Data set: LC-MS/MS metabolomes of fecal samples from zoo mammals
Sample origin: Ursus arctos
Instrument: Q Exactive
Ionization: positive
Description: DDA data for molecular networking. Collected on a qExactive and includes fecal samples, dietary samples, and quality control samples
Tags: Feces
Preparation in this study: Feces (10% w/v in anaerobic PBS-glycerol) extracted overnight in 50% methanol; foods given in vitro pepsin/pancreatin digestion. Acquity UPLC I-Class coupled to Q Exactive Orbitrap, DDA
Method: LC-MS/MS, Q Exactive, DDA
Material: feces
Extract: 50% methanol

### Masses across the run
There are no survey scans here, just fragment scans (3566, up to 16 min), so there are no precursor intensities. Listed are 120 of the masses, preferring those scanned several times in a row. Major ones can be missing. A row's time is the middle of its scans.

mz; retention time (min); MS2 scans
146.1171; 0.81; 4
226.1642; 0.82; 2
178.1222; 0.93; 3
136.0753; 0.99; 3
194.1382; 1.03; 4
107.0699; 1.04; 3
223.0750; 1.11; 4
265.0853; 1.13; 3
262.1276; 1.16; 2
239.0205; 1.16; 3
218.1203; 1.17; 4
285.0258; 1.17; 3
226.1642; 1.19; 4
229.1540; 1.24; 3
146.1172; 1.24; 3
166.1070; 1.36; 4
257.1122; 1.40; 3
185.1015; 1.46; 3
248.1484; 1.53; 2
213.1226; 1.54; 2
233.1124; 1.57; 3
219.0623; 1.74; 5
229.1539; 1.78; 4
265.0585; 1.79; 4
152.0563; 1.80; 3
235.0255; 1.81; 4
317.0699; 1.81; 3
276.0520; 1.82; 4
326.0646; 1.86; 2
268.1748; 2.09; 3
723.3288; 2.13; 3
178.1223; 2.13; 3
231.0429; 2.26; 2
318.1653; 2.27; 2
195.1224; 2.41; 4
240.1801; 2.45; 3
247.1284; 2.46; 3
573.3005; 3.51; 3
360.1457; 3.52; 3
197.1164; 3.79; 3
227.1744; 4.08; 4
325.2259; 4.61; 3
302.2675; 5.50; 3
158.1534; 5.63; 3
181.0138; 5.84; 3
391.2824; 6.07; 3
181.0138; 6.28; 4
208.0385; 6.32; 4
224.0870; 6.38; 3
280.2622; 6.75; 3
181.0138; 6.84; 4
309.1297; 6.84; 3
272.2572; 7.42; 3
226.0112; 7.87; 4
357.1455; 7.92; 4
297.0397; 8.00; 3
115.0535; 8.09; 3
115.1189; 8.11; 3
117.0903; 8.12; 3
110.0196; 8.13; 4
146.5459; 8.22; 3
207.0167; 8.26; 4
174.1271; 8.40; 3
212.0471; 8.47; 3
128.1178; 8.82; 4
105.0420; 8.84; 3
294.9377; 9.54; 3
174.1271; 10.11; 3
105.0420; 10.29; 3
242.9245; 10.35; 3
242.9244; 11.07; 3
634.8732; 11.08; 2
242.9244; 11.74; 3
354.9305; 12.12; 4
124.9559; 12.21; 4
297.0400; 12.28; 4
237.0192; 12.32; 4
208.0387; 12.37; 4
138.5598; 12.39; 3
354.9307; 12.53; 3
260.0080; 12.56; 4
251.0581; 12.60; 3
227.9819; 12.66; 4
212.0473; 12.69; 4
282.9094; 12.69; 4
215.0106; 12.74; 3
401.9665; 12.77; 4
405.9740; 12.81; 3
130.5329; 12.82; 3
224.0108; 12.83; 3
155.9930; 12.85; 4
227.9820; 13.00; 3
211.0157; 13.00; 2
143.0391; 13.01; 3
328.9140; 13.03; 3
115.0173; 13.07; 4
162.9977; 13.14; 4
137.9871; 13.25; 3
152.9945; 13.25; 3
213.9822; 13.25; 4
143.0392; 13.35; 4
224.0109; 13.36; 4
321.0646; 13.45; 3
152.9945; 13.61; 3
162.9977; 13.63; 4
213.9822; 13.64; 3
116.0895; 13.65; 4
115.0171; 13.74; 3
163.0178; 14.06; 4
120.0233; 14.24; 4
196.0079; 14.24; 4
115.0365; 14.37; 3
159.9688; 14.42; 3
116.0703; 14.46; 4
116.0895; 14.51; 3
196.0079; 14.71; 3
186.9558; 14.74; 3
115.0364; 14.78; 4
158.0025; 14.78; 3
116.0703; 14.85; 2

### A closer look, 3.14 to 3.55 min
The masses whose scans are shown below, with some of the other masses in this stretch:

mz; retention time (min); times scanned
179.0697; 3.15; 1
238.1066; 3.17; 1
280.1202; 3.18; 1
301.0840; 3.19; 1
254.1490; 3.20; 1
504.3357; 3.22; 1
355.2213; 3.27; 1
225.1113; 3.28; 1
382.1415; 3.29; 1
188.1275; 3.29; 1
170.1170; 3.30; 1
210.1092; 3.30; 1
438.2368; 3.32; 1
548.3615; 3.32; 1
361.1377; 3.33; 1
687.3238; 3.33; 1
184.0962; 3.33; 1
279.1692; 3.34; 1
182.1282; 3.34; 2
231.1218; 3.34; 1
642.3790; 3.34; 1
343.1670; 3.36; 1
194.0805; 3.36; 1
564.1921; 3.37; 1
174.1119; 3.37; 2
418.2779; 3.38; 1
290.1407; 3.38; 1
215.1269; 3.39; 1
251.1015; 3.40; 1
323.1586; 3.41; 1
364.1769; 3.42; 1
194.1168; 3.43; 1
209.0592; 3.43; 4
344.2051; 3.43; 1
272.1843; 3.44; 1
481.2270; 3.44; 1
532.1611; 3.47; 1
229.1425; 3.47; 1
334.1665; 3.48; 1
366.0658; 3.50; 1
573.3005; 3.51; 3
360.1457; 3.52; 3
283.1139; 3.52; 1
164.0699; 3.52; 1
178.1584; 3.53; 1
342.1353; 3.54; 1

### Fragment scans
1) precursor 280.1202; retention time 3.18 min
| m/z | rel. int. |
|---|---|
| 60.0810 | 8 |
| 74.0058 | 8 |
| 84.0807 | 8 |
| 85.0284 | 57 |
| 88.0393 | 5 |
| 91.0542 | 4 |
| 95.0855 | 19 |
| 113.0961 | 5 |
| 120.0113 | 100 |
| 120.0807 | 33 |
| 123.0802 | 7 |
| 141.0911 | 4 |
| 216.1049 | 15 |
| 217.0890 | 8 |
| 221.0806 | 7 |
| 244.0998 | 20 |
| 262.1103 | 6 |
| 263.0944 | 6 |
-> Likely formula C11H21NO5S ([M+H]+, ion C11H22NO5S+). Likely class: Carboxylic acids and derivatives.
Peak assignments: m/z 60.0810 C3H10N+ | m/z 74.0058 C2H4NS+ | m/z 84.0807 C5H10N+ | m/z 85.0284 C4H5O2+ | m/z 88.0393 C3H6NO2+ | m/z 91.0542 C7H7+ | m/z 95.0855 C7H11+ | m/z 113.0961 C7H13O+ | m/z 120.0113 C3H6NO2S+ | m/z 120.0807 C8H10N+ | m/z 123.0802 C8H11O+ | m/z 141.0911 C8H13O2+ | m/z 216.1049 C10H18NO2S+ | m/z 217.0890 C10H17O3S+ | m/z 244.0998 C11H18NO3S+ | m/z 262.1103 C11H20NO4S+ | m/z 263.0944 C11H19O5S+
Chance of each structure for C11H21NO5S [M+H]+: CCCCCC(O)C(SCC(N)C(=O)O)C(=O)O (in silico) 0.15 | none of these 0.85

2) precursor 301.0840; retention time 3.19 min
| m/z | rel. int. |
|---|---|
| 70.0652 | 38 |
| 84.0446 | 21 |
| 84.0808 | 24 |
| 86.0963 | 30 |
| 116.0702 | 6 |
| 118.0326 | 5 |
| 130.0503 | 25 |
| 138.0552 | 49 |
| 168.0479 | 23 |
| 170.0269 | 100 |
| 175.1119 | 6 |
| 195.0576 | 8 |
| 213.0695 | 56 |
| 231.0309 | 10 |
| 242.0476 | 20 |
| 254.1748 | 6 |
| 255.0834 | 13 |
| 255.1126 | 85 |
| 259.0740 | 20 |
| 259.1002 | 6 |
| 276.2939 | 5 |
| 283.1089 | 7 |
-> Likely formula C12H16N2O5S ([M+H]+, ion C12H17N2O5S+). Likely class: Carboxylic acids and derivatives.
Peak assignments: m/z 70.0652 C4H8N+ | m/z 84.0446 C4H6NO+ | m/z 84.0808 C5H10N+ | m/z 86.0963 C5H12N+ | m/z 116.0702 C5H10NO2+ | m/z 118.0326 C4H8NOS+ | m/z 130.0503 C5H8NO3+ | m/z 138.0552 C7H8NO2+ | m/z 168.0479 C8H10NOS+ | m/z 170.0269 C7H8NO2S+ | m/z 195.0576 C9H11N2OS+ | m/z 213.0695 C9H13N2O2S+ | m/z 242.0476 C10H12NO4S+ | m/z 259.0740 C10H15N2O4S+

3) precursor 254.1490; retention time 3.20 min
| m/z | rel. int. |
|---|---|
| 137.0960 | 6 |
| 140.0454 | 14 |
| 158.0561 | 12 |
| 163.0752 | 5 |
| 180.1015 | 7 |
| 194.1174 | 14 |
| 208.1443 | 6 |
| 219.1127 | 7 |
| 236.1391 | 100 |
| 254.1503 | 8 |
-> Likely formula C12H19N3O3 ([M+H]+, ion C12H20N3O3+).
Peak assignments: m/z 137.0960 C9H13O+ | m/z 140.0454 C5H6N3O2+ | m/z 158.0561 C5H8N3O3+ | m/z 163.0752 C10H11O2+ | m/z 180.1015 C10H14NO2+ | m/z 194.1174 C11H16NO2+ | m/z 208.1443 C11H18N3O+ | m/z 219.1127 C12H15N2O2+ | m/z 236.1391 C12H18N3O2+ | m/z 254.1503 C12H20N3O3+ precursor

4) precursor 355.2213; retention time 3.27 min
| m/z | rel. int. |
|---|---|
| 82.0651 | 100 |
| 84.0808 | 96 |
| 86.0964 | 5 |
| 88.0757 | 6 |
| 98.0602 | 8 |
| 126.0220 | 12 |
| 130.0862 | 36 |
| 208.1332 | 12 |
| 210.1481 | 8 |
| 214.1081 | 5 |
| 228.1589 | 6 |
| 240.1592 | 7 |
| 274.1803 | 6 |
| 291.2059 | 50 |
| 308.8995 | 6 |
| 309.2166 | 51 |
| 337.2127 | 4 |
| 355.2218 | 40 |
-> Tentative composition C18H31N2O5+. This ion alone may not settle the call.
Peak assignments: m/z 82.0651 C5H8N+ | m/z 84.0808 C5H10N+ | m/z 86.0964 C5H12N+ | m/z 88.0757 C4H10NO+ | m/z 98.0602 C5H8NO+ | m/z 130.0862 C6H12NO2+ | m/z 208.1332 C12H18NO2+ | m/z 210.1481 C12H20NO2+ | m/z 214.1081 C10H16NO4+ | m/z 228.1589 C12H22NO3+ | m/z 240.1592 C13H22NO3+ | m/z 274.1803 C17H24NO2+ | m/z 291.2059 C17H27N2O2+ | m/z 309.2166 C17H29N2O3+ | m/z 337.2127 C18H29N2O4+ | m/z 355.2218 C18H31N2O5+ precursor

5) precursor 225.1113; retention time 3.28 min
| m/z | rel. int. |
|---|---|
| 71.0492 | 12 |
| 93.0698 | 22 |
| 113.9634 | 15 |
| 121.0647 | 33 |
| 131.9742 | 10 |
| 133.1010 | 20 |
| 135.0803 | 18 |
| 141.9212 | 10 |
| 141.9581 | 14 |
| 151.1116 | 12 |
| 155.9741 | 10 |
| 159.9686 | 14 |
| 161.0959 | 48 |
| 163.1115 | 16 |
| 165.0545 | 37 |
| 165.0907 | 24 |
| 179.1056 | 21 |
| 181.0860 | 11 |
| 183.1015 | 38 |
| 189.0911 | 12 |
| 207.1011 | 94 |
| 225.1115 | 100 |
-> Likely formula C12H16O4 ([M+H]+, ion C12H17O4+).
Peak assignments: m/z 71.0492 C4H7O+ | m/z 93.0698 C7H9+ | m/z 121.0647 C8H9O+ | m/z 133.1010 C10H13+ | m/z 135.0803 C9H11O+ | m/z 151.1116 C10H15O+ | m/z 161.0959 C11H13O+ | m/z 163.1115 C11H15O+ | m/z 165.0545 C9H9O3+ | m/z 165.0907 C10H13O2+ | m/z 179.1056 C11H15O2+ | m/z 181.0860 C10H13O3+ | m/z 183.1015 C10H15O3+ | m/z 189.0911 C12H13O2+ | m/z 207.1011 C12H15O3+ | m/z 225.1115 C12H17O4+ precursor
Chance of each structure for C12H16O4 [M+H]+: CC=CC1OC2CC(C)OC(=O)C2=CC1O 0.11 | Senkyunolide-H, CCCC=C1OC(=O)C2=C1CCC(O)C2O 0.04 | none of these 0.85

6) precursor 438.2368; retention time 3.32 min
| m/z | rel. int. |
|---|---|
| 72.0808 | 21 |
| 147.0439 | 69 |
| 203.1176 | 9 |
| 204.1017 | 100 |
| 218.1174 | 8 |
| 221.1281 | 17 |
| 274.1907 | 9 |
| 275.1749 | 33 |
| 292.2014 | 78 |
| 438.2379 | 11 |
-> Formula C25H31N3O4, ion [M+H]+. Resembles Dicoumaroyl Spermidine (O=C(C=Cc1ccc(O)cc1)NCCCCNCCCNC(=O)C=Cc1ccc(O)cc1) but not peak for peak; possibly an isomer. (Benzenoids > Benzene and substituted derivatives).
Peak assignments: m/z 72.0808 C4H10N+ | m/z 147.0439 C9H7O2+ | m/z 203.1176 C12H15N2O+ | m/z 204.1017 C12H14NO2+ | m/z 221.1281 C12H17N2O2+ | m/z 274.1907 C16H24N3O+ | m/z 275.1749 C16H23N2O2+ | m/z 292.2014 C16H26N3O2+ | m/z 438.2379 C25H32N3O4+ precursor

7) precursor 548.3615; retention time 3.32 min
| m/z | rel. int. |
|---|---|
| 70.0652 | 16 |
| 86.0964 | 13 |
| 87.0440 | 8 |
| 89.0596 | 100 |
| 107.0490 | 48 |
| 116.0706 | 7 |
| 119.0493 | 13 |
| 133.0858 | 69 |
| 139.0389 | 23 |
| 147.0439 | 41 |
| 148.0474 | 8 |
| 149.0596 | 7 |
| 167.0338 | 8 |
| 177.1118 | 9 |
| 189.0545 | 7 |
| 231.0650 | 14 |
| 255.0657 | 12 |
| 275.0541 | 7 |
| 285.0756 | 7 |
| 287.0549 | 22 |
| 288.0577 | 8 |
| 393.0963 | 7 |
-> Tentative composition C24H54NO12+. This spectrum alone may not be enough to confirm it.
Peak assignments: m/z 87.0440 C4H7O2+ | m/z 89.0596 C4H9O2+ | m/z 107.0490 C7H7O+ | m/z 119.0493 C8H7O+ | m/z 133.0858 C6H13O3+ | m/z 139.0389 C7H7O3+ | m/z 147.0439 C9H7O2+ | m/z 149.0596 C9H9O2+ | m/z 167.0338 C8H7O4+ | m/z 177.1118 C8H17O4+ | m/z 189.0545 C11H9O3+ | m/z 231.0650 C13H11O4+

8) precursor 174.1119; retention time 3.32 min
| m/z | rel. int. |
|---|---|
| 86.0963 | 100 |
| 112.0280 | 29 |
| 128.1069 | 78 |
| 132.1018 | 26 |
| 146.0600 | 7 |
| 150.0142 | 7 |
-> Likely formula C8H15NO3 ([M+H]+, ion C8H16NO3+). Likely class: Carboxylic acids and derivatives.
Peak assignments: m/z 86.0963 C5H12N+ | m/z 128.1069 C7H14NO+ | m/z 132.1018 C6H14NO2+
Chance of each structure for C8H15NO3 [M+H]+: N-acetyl-l-leucine, CC(=O)NC(CC(C)C)C(=O)O 0.19 | N-Acetyl-allo-isoleucine, CCC(C)C(NC(C)=O)C(=O)O 0.12 | N-acetyl-d-norleucine, CCCCC(NC(C)=O)C(=O)O 0.10 | none of these 0.59

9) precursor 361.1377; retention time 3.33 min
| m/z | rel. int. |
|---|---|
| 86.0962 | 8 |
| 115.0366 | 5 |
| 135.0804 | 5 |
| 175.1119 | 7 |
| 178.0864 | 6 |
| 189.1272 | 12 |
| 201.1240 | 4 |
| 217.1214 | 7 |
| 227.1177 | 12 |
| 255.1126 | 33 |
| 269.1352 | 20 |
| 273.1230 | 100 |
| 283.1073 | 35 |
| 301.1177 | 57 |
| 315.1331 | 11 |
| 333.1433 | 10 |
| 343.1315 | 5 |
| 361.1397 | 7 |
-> Likely formula C18H20N2O6 ([M+H]+, ion C18H21N2O6+).
Peak assignments: m/z 86.0962 C5H12N+ | m/z 135.0804 C9H11O+ | m/z 175.1119 C12H15O+ | m/z 178.0864 C10H12NO2+ | m/z 189.1272 C13H17O+ | m/z 217.1214 C14H17O2+ | m/z 227.1177 C14H15N2O+ | m/z 255.1126 C15H15N2O2+ | m/z 273.1230 C15H17N2O3+ | m/z 283.1073 C16H15N2O3+ | m/z 301.1177 C16H17N2O4+ | m/z 315.1331 C17H19N2O4+ | m/z 333.1433 C17H21N2O5+ | m/z 361.1397 C18H21N2O6+ precursor
Chance of each structure for C18H20N2O6 [M+H]+: CC1=C(CCC(=O)O)C(=Cc2[nH]c(C=O)c(C)c2CCC(=O)O)NC1=O (in silico) 0.09 | Cc1c(-c2[nH]c(C=O)c(CCC(=O)O)c2C)[nH]c(C=O)c1CCC(=O)O (in silico) 0.03 | Cc1c(C=O)[nH]c(-c2[nH]c(C=O)c(C)c2CCC(=O)O)c1CCC(=O)O (in silico) 0.03 | none of these 0.85

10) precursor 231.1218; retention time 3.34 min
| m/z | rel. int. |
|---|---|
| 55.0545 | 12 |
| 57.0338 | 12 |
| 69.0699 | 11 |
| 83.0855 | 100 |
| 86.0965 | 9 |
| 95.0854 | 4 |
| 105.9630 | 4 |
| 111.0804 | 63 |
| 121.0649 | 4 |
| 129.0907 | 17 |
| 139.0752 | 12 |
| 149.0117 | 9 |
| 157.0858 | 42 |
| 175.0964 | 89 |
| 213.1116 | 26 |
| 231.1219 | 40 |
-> Composition C11H19O5+; not identified further.
Peak assignments: m/z 55.0545 C4H7+ | m/z 57.0338 C3H5O+ | m/z 69.0699 C5H9+ | m/z 83.0855 C6H11+ | m/z 95.0854 C7H11+ | m/z 111.0804 C7H11O+ | m/z 121.0649 C8H9O+ | m/z 129.0907 C7H13O2+ | m/z 139.0752 C8H11O2+ | m/z 157.0858 C8H13O3+ | m/z 175.0964 C8H15O4+ | m/z 213.1116 C11H17O4+ | m/z 231.1219 C11H19O5+ precursor
Chance of each structure for C11H18O5 [M+H]+: 8-(oxiran-2-ylmethoxy)-8-oxooctanoic acid, O=C(O)CCCCCCC(=O)OCC1CO1 0.24 | O=C1CCCCCCC(=O)OC(CO)CO1 (in silico) 0.03 | none of these 0.73

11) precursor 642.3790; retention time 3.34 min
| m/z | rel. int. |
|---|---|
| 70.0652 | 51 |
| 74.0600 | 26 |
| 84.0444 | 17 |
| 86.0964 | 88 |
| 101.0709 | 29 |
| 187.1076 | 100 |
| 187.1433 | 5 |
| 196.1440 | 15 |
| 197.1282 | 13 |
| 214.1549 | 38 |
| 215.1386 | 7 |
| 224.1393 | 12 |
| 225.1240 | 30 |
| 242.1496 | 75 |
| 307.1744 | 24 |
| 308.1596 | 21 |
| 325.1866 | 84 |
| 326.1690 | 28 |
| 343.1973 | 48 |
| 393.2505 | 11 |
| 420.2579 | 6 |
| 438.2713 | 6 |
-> Likely formula C29H51N7O9 ([M+H]+, ion C29H52N7O9+). Likely class: Carboxylic acids and derivatives.
Peak assignments: m/z 70.0652 C4H8N+ | m/z 74.0600 C3H8NO+ | m/z 84.0444 C4H6NO+ | m/z 86.0964 C5H12N+ | m/z 101.0709 C4H9N2O+ | m/z 187.1076 C8H15N2O3+ | m/z 187.1433 C9H19N2O2+ | m/z 196.1440 C10H18N3O+ | m/z 197.1282 C10H17N2O2+ | m/z 214.1549 C10H20N3O2+ | m/z 215.1386 C10H19N2O3+ | m/z 224.1393 C11H18N3O2+ | m/z 225.1240 C11H17N2O3+ | m/z 242.1496 C11H20N3O3+ | m/z 307.1744 C14H27O7+ | m/z 308.1596 C15H22N3O4+ | m/z 438.2713 C21H36N5O5+

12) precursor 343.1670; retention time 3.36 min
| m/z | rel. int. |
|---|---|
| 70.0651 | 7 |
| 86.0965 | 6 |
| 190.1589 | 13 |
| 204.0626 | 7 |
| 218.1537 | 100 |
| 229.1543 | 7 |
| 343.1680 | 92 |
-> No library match. Formula candidates: C16H27N2O4S+, score 0.79. The first would be C16H26N2O4S as [M+H]+. Under C16H27N2O4S+: assigned product ions: 229.1543 C11H21N2O3+, 218.1537 C14H20NO+, 190.1589 C13H20N+, 86.0965 C5H12N+, 70.0651 C4H8N+.

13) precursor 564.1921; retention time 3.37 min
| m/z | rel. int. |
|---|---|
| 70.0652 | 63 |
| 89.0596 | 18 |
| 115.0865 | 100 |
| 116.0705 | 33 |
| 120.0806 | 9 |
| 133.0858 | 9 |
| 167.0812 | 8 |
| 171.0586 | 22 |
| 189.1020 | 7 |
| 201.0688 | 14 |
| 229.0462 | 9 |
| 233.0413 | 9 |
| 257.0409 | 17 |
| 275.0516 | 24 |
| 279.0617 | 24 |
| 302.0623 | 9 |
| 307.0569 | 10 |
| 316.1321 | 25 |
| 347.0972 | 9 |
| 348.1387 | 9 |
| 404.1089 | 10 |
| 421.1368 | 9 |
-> Tentative composition C25H34N5O6S2+.
Peak assignments: m/z 70.0652 C4H8N+ | m/z 115.0865 C5H11N2O+ | m/z 116.0705 C5H10NO2+ | m/z 120.0806 C8H10N+ | m/z 167.0812 C8H11N2O2+ | m/z 171.0586 C7H11N2OS+ | m/z 189.1020 C11H13N2O+ | m/z 404.1089 C19H22N3O3S2+ | m/z 421.1368 C19H25N4O3S2+

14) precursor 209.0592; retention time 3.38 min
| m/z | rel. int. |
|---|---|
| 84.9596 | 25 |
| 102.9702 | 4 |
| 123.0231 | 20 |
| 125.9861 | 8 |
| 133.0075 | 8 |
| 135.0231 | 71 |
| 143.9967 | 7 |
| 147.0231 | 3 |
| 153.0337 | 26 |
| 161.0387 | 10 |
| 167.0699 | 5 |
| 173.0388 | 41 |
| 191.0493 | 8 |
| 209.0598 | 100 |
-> Level 4: C14H9O2+.

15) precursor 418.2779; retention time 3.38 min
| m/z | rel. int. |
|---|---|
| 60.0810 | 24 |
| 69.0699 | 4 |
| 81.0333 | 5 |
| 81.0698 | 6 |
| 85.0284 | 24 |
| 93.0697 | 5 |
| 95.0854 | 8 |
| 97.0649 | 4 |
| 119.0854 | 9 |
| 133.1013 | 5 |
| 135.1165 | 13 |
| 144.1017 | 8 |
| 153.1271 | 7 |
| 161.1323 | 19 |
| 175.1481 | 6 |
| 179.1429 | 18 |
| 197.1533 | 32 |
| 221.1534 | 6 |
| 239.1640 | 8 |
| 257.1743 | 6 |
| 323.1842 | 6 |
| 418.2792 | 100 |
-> Likely formula C21H39NO7 ([M+H]+, ion C21H40NO7+).
Peak assignments: m/z 60.0810 C3H10N+ | m/z 69.0699 C5H9+ | m/z 81.0333 C5H5O+ | m/z 81.0698 C6H9+ | m/z 85.0284 C4H5O2+ | m/z 93.0697 C7H9+ | m/z 95.0854 C7H11+ | m/z 97.0649 C6H9O+ | m/z 119.0854 C9H11+ | m/z 133.1013 C10H13+ | m/z 135.1165 C10H15+ | m/z 144.1017 C7H14NO2+ | m/z 153.1271 C10H17O+ | m/z 161.1323 C12H17+ | m/z 175.1481 C13H19+ | m/z 179.1429 C12H19O+ | m/z 197.1533 C12H21O2+ | m/z 221.1534 C14H21O2+ | m/z 239.1640 C14H23O3+ | m/z 257.1743 C14H25O4+ | m/z 323.1842 C18H27O5+ | m/z 418.2792 C21H40NO7+ precursor

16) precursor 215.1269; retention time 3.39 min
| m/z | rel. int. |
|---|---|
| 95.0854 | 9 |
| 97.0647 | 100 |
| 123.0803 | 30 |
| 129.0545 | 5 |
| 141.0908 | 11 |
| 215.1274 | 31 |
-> Likely formula C11H18O4 ([M+H]+, ion C11H19O4+).
Peak assignments: m/z 95.0854 C7H11+ | m/z 97.0647 C6H9O+ | m/z 123.0803 C8H11O+ | m/z 129.0545 C6H9O3+ | m/z 141.0908 C8H13O2+ | m/z 215.1274 C11H19O4+ precursor

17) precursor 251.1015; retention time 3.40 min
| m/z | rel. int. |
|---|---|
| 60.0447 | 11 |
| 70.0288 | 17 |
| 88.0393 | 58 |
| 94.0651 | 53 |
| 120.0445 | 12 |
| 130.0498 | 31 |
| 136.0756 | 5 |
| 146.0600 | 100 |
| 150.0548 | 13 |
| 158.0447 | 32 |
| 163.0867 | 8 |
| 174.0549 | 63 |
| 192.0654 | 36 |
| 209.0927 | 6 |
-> C12H14N2O4, [M+H]+, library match (level 2). SMILES C(=O)(CC(NC(C)=O)C(=O)O)c1ccccc1N.
Peak assignments: m/z 60.0447 C2H6NO+ | m/z 70.0288 C3H4NO+ | m/z 88.0393 C3H6NO2+ | m/z 94.0651 C6H8N+ from *c1ccccc1N | m/z 120.0445 C7H6NO+ from *C(=O)c1ccccc1N | m/z 130.0498 C5H8NO3+ from *CC(NC(C)=O)C(=O)O | m/z 136.0756 C8H10NO+ from *CC(=O)c1ccccc1N | m/z 146.0600 C9H8NO+ | m/z 150.0548 C8H8NO2+ | m/z 158.0447 C6H8NO4+ from *C(=O)CC(NC(C)=O)C(=O)O | m/z 163.0867 C9H11N2O+ | m/z 174.0549 C10H8NO2+ | m/z 192.0654 C10H10NO3+ from *C(CC(=O)c1ccccc1N)C(=O)O | m/z 209.0927 C10H13N2O3+

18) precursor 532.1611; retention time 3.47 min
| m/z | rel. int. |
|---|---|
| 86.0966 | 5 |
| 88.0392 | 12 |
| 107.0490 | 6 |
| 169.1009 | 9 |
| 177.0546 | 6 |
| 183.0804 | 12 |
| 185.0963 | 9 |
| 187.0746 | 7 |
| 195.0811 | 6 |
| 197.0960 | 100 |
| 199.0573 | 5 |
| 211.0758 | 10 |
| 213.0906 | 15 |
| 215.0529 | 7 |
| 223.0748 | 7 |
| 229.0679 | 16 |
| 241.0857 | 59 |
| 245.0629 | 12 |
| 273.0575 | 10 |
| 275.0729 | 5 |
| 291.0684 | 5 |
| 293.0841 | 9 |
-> Tentative composition C26H30NO9S+.
Peak assignments: m/z 86.0966 C5H12N+ | m/z 88.0392 C3H6NO2+ | m/z 107.0490 C7H7O+ | m/z 169.1009 C13H13+ | m/z 177.0546 C10H9O3+ | m/z 183.0804 C13H11O+ | m/z 185.0963 C13H13O+ | m/z 187.0746 C12H11O2+ | m/z 195.0811 C14H11O+ | m/z 197.0960 C14H13O+ | m/z 199.0573 C13H11S+ | m/z 211.0758 C14H11O2+ | m/z 213.0906 C14H13O2+ | m/z 215.0529 C13H11OS+ | m/z 223.0748 C15H11O2+ | m/z 229.0679 C14H13OS+ | m/z 241.0857 C15H13O3+ | m/z 245.0629 C14H13O2S+ | m/z 273.0575 C15H13O3S+ | m/z 275.0729 C15H15O3S+ | m/z 291.0684 C15H15O4S+ | m/z 293.0841 C15H17O4S+

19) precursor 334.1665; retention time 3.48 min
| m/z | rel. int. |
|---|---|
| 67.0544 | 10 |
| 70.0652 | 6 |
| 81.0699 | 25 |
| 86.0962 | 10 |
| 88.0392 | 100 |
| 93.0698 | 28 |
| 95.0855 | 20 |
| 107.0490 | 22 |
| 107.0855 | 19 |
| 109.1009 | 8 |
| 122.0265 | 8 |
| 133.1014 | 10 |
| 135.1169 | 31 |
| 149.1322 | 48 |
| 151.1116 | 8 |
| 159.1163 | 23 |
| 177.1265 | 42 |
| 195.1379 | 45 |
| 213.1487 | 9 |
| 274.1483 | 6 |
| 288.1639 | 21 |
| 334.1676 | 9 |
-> Likely formula C15H27NO5S ([M+H]+, ion C15H28NO5S+).
Peak assignments: m/z 67.0544 C5H7+ | m/z 70.0652 C4H8N+ | m/z 81.0699 C6H9+ | m/z 86.0962 C5H12N+ | m/z 88.0392 C3H6NO2+ | m/z 93.0698 C7H9+ | m/z 95.0855 C7H11+ | m/z 107.0490 C7H7O+ | m/z 107.0855 C8H11+ | m/z 109.1009 C8H13+ | m/z 122.0265 C3H8NO2S+ | m/z 133.1014 C10H13+ | m/z 135.1169 C10H15+ | m/z 149.1322 C11H17+ | m/z 151.1116 C10H15O+ | m/z 159.1163 C12H15+ | m/z 177.1265 C12H17O+ | m/z 195.1379 C12H19O2+ | m/z 213.1487 C12H21O3+ | m/z 334.1676 C15H28NO5S+ precursor

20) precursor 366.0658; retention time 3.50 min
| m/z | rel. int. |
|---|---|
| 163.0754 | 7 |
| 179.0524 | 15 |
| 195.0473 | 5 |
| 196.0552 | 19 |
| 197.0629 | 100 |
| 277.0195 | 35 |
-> Tentative composition C16H17ClN3O3S+.
Peak assignments: m/z 163.0754 C10H11O2+ | m/z 179.0524 C10H11OS+ | m/z 195.0473 C10H11O2S+ | m/z 197.0629 C10H13O2S+ | m/z 277.0195 C13H10ClN2OS+

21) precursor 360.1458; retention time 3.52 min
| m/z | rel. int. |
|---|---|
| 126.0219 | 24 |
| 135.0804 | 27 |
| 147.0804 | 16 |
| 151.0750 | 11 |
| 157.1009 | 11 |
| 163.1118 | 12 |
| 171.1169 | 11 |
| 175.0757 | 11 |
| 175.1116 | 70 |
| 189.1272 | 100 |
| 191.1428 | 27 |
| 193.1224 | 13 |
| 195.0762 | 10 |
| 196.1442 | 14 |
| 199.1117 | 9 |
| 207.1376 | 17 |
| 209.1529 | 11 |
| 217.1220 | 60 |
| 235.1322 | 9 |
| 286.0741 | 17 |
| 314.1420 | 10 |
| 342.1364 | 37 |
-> Composition C16H26NO6S+; not identified further.
Peak assignments: m/z 126.0219 C2H8NO3S+ | m/z 135.0804 C9H11O+ | m/z 147.0804 C10H11O+ | m/z 151.0750 C9H11O2+ | m/z 157.1009 C12H13+ | m/z 163.1118 C11H15O+ | m/z 171.1169 C13H15+ | m/z 175.0757 C11H11O2+ | m/z 175.1116 C12H15O+ | m/z 189.1272 C13H17O+ | m/z 191.1428 C13H19O+ | m/z 193.1224 C12H17O2+ | m/z 199.1117 C14H15O+ | m/z 207.1376 C13H19O2+ | m/z 209.1529 C13H21O2+ | m/z 217.1220 C14H17O2+ | m/z 235.1322 C14H19O3+ | m/z 286.0741 C12H16NO5S+ | m/z 314.1420 C15H24NO4S+ | m/z 342.1364 C16H24NO5S+

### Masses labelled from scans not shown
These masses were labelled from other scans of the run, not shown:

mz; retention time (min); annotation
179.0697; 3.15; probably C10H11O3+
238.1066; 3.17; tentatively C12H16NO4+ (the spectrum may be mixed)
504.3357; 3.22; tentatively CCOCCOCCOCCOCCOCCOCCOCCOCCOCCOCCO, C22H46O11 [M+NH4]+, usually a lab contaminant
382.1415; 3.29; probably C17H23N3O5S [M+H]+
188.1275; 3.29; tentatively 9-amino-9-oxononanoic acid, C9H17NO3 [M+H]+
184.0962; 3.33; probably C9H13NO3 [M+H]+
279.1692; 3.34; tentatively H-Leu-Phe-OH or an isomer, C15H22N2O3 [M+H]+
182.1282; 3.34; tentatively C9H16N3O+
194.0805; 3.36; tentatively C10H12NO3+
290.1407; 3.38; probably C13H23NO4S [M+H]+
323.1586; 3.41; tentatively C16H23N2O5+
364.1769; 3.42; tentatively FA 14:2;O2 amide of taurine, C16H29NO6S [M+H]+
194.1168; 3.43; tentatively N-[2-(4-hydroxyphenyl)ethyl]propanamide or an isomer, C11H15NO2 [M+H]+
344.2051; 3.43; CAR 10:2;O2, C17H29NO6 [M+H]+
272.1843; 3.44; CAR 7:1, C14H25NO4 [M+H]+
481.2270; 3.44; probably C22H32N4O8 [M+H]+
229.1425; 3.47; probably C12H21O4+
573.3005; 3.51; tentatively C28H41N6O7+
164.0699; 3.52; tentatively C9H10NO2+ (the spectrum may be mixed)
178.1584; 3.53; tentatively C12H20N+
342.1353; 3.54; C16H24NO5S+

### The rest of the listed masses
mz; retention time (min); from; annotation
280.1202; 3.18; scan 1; probably C11H21NO5S [M+H]+
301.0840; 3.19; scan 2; probably C12H16N2O5S [M+H]+
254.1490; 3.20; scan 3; probably C12H19N3O3 [M+H]+
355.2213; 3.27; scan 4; tentatively C18H31N2O5+
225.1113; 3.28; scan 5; probably C12H16O4 [M+H]+
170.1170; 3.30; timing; probably [M+H-H2O]+ of the molecule that gives 188.1275 (tentatively 9-amino-9-oxononanoic acid)
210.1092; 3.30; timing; probably [M+Na]+ of the molecule that gives 188.1275 (tentatively 9-amino-9-oxononanoic acid)
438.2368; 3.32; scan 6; tentatively Dicoumaroyl Spermidine or an isomer, C25H31N3O4 [M+H]+
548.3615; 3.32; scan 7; tentatively C24H54NO12+, in a PEG-type series, so probably a contaminant
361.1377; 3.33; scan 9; probably C18H20N2O6 [M+H]+
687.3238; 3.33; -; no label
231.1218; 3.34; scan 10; C11H19O5+
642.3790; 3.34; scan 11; probably C29H51N7O9 [M+H]+
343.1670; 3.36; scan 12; no label
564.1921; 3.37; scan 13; tentatively C25H34N5O6S2+
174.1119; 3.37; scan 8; probably C8H15NO3 [M+H]+
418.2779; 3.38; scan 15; probably C21H39NO7 [M+H]+
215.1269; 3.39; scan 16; probably C11H18O4 [M+H]+
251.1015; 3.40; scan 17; putatively CC(=O)NC(CC(=O)c1ccccc1N)C(=O)O, C12H14N2O4 [M+H]+
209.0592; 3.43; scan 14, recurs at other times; C14H9O2+ (perhaps background, or a peak's tail)
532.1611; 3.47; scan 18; tentatively C26H30NO9S+
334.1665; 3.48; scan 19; probably C15H27NO5S [M+H]+
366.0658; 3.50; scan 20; tentatively C16H17ClN3O3S+
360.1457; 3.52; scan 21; C16H26NO6S+
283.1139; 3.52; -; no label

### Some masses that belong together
- At 3.29 min, 3 masses probably come from one molecule, tentatively 9-amino-9-oxononanoic acid (C9H17NO3): 188.1275 [M+H]+, 210.1092 [M+Na]+ and 170.1170 [M+H-H2O]+.